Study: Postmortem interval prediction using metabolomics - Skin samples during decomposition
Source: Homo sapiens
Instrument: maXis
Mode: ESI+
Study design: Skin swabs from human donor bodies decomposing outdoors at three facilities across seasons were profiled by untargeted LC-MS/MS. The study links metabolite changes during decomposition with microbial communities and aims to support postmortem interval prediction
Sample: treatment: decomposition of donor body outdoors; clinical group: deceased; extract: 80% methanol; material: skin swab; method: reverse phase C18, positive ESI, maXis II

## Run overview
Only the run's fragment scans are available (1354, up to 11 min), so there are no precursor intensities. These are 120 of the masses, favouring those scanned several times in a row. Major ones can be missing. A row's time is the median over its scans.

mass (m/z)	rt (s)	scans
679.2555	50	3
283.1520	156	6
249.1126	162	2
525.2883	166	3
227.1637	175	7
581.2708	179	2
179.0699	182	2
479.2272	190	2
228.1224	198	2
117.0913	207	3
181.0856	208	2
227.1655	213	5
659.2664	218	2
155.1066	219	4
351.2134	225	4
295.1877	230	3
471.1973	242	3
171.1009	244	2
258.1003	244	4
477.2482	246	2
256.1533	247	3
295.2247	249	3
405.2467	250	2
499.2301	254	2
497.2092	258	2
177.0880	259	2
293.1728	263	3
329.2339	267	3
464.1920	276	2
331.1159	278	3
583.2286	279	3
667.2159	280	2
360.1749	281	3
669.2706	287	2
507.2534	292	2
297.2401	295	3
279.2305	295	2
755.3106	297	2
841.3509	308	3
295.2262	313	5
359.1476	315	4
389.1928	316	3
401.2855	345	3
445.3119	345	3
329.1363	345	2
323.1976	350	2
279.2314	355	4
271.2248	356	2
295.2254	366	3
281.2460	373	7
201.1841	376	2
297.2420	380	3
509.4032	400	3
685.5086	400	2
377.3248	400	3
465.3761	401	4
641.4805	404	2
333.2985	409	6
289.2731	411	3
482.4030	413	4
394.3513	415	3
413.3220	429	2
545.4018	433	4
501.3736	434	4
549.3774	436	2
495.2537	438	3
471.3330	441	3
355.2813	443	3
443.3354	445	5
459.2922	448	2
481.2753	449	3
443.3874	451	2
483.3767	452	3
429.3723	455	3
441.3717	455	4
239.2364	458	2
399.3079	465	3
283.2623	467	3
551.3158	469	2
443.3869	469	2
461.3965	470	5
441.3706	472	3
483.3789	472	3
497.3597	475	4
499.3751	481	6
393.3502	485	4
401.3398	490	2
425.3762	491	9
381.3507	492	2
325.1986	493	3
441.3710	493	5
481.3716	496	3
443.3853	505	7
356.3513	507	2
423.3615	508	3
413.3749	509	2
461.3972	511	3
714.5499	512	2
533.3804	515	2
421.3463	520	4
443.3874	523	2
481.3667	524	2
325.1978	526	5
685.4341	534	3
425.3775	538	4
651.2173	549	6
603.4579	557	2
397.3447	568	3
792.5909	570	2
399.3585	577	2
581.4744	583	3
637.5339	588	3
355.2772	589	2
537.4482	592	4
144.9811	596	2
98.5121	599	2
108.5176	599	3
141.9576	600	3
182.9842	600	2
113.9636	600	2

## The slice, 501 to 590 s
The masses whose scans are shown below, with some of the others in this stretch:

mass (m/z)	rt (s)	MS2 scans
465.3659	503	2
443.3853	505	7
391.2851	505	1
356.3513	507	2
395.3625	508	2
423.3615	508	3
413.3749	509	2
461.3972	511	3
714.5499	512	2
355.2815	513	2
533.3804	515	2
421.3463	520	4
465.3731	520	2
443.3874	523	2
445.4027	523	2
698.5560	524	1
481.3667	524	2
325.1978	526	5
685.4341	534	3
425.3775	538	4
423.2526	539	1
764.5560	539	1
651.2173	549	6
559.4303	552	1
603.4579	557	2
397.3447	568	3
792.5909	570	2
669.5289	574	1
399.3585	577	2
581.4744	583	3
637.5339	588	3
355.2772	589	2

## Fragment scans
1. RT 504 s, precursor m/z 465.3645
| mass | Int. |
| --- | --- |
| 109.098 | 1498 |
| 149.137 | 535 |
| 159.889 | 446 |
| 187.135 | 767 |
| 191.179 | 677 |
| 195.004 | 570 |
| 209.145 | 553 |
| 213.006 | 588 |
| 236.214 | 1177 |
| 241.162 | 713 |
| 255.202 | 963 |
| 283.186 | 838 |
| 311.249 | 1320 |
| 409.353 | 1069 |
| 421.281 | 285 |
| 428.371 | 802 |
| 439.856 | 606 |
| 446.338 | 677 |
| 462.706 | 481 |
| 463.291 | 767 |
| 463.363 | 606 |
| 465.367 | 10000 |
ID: Tentative composition C30H50NaO2+. Another ion of the same compound would help confirm this.

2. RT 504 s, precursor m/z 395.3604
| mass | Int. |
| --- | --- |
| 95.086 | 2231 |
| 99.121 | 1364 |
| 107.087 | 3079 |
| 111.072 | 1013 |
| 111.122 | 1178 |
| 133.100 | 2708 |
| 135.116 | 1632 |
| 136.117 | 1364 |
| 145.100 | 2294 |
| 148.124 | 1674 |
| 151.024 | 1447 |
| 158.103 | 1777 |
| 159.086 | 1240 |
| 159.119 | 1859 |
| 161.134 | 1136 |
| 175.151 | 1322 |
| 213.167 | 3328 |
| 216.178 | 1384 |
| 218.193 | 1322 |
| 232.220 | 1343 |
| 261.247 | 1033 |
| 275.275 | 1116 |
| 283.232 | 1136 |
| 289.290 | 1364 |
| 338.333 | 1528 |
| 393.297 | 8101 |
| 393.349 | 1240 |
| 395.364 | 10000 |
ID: By mass alone: 107.087 C8H11+, 95.086 C7H11+. No confident formula. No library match.

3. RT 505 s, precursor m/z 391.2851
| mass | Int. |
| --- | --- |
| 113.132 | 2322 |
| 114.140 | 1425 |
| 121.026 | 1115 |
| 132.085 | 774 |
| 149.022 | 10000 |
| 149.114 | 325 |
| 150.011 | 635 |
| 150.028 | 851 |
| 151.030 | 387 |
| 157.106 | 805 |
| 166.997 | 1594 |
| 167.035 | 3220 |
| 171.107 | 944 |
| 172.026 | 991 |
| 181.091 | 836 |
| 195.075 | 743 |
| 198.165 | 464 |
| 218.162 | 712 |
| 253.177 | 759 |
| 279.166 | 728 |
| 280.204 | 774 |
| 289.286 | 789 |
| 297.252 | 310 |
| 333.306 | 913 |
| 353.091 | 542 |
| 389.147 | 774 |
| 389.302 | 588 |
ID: Ion C24H39O4+, likely [M+H]+ of C24H38O4; structure open. Estimated probability 0.90.
Annotated peaks: 289.286: C21H37+ | 253.177: C15H25O3+ | 167.035: C8H7O4+ | 149.022: C8H5O3+ | 113.132: C8H17+

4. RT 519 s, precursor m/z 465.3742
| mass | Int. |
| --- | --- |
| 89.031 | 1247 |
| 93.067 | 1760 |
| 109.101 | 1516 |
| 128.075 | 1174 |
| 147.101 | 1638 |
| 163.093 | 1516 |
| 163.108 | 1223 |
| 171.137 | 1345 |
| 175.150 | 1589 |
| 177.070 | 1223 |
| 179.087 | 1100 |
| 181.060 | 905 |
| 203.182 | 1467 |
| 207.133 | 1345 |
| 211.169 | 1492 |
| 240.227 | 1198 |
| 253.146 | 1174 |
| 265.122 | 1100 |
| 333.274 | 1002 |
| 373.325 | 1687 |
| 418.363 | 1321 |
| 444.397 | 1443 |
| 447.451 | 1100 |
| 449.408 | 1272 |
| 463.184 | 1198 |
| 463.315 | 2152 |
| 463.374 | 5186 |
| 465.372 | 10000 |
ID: Tentative composition C30H50NaO2+. Another ion of the same compound would help confirm this.

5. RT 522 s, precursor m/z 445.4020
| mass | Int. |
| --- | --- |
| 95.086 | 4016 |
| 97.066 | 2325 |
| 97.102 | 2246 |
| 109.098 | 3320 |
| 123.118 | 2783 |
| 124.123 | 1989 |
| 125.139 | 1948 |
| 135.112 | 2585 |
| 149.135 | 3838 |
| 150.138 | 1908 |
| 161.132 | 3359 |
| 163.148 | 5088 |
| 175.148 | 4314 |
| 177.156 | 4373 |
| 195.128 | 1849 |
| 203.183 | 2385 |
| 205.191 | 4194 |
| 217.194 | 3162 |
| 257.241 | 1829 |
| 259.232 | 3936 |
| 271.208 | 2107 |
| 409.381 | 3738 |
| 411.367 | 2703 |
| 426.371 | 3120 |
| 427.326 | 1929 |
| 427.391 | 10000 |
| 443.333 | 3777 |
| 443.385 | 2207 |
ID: The ion is C30H53O2+. Some main peaks are unassigned, so the spectrum may be mixed.

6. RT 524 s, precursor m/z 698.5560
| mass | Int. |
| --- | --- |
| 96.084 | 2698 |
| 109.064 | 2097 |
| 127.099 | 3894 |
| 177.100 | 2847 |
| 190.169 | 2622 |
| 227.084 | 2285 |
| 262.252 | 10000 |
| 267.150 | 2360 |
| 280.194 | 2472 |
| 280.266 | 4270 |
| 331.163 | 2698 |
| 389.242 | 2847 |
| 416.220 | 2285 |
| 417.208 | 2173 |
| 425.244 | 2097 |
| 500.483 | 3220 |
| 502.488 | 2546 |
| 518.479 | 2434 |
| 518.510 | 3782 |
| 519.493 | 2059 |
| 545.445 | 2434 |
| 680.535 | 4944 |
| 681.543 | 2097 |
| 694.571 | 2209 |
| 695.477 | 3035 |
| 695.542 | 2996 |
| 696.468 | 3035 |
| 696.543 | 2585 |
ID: Tentative composition C40H76NO8+. Estimated probability 0.59. Class: Sphingolipids.
Annotated peaks: 545.445: C31H61O7+ | 519.493: C38H63+ | 518.479: C30H64NO5+ | 502.488: C30H64NO4+ | 500.483: C34H62NO+ | 280.266: C18H34NO+ | 262.252: C18H32N+ | 227.084: C18H11+ | 109.064: C7H9O+

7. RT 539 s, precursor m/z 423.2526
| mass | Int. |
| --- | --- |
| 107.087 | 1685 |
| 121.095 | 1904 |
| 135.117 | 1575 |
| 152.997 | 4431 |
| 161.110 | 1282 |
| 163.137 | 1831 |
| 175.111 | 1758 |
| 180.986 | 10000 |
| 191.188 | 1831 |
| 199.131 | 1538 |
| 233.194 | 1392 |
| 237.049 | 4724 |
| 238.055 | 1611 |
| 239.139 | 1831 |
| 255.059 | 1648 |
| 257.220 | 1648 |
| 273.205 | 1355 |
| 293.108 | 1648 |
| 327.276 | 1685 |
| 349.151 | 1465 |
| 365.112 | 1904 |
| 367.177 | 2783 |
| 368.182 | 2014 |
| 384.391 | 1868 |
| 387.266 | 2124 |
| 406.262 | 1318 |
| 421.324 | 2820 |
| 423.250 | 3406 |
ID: Tentative composition C20H40O7P+. This scan alone may not settle the call. Some main peaks are unassigned, so the spectrum may be mixed.

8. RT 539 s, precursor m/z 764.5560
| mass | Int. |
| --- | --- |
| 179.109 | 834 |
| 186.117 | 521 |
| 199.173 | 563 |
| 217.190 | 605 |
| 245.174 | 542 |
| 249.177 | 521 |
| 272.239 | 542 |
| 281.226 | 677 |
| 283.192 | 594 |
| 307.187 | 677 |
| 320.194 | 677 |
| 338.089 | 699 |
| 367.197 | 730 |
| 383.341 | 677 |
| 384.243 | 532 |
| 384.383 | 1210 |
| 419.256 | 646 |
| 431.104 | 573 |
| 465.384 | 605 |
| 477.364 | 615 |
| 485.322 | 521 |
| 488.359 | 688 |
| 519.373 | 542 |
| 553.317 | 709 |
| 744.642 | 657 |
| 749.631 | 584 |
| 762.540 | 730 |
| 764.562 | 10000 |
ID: A weak lead: HexCer 36:2;O3, C42H79NO9, [M+Na]+. Another ion of the same compound would help confirm this. Estimated probability 0.55.
Annotated peaks: 764.562: C42H79NNaO9+ precursor | 384.383: C24H50NO2+ | 367.197: C16H31O9+ | 307.187: C16H28NaO4+ | 283.192: C16H27O4+ | 272.239: C19H30N+ | 245.174: C13H25O4+

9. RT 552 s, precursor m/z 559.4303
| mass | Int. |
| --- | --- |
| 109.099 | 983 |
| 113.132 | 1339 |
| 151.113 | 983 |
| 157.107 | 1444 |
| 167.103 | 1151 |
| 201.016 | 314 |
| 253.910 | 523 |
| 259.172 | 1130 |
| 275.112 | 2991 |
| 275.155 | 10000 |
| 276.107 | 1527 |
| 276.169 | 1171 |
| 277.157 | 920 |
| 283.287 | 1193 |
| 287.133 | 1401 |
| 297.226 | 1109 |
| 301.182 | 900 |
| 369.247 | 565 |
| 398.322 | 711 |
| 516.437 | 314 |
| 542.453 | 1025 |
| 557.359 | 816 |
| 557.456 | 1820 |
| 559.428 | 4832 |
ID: Tentative composition C35H59O5+. This scan alone may not settle the call. Some main peaks are unassigned, so the spectrum may be mixed.

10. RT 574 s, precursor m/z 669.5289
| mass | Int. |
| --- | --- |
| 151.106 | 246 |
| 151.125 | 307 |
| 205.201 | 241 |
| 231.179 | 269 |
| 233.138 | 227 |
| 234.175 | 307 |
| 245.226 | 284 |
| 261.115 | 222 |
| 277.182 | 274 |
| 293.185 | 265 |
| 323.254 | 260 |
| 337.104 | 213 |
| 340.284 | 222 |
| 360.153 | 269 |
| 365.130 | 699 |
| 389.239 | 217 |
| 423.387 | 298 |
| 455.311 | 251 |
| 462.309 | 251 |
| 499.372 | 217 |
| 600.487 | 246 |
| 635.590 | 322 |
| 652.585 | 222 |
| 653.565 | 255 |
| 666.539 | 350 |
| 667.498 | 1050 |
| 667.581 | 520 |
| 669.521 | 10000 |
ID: By mass alone: 151.125 C9H15N2+, 151.106 C5H15N2O3+. No confident formula. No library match.

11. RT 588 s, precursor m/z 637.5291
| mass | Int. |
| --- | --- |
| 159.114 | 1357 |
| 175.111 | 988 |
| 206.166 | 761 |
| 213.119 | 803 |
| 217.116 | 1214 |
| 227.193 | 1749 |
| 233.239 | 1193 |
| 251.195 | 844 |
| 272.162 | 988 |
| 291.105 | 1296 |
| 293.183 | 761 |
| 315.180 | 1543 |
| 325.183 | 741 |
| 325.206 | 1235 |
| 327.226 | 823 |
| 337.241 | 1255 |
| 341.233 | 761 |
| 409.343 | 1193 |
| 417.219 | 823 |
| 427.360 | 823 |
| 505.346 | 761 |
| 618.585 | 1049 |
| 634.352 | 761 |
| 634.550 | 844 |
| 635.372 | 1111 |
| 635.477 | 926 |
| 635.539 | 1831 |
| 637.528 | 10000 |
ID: Tentative composition C39H71O6+. The selected precursor is its M+2 isotope peak.

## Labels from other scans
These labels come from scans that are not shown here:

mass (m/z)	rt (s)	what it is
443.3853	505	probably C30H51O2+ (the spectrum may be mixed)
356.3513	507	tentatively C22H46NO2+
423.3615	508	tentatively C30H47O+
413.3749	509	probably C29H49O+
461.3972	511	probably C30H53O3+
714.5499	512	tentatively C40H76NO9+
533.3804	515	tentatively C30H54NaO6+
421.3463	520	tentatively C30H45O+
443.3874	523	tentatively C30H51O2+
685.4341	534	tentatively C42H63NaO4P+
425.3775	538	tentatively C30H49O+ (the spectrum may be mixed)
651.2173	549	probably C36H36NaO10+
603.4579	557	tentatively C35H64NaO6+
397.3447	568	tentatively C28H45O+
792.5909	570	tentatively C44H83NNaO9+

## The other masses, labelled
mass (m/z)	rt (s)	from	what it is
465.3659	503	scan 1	tentatively C30H50NaO2+
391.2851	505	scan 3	probably C24H38O4 [M+H]+
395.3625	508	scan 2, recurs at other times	unassigned (perhaps background, or a peak's tail)
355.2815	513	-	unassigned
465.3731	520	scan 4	tentatively C30H50NaO2+
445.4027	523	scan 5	probably C30H53O2+ (the spectrum may be mixed)
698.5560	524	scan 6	tentatively C40H76NO8+
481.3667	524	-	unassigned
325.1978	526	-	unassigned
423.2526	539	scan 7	tentatively C20H40O7P+ (the spectrum may be mixed)
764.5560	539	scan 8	tentatively HexCer 36:2;O3, C42H79NO9 [M+Na]+
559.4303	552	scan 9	tentatively C35H59O5+ (the spectrum may be mixed)
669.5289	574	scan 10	unassigned
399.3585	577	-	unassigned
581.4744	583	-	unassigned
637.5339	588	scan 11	perhaps an isotope peak of C39H71O6+
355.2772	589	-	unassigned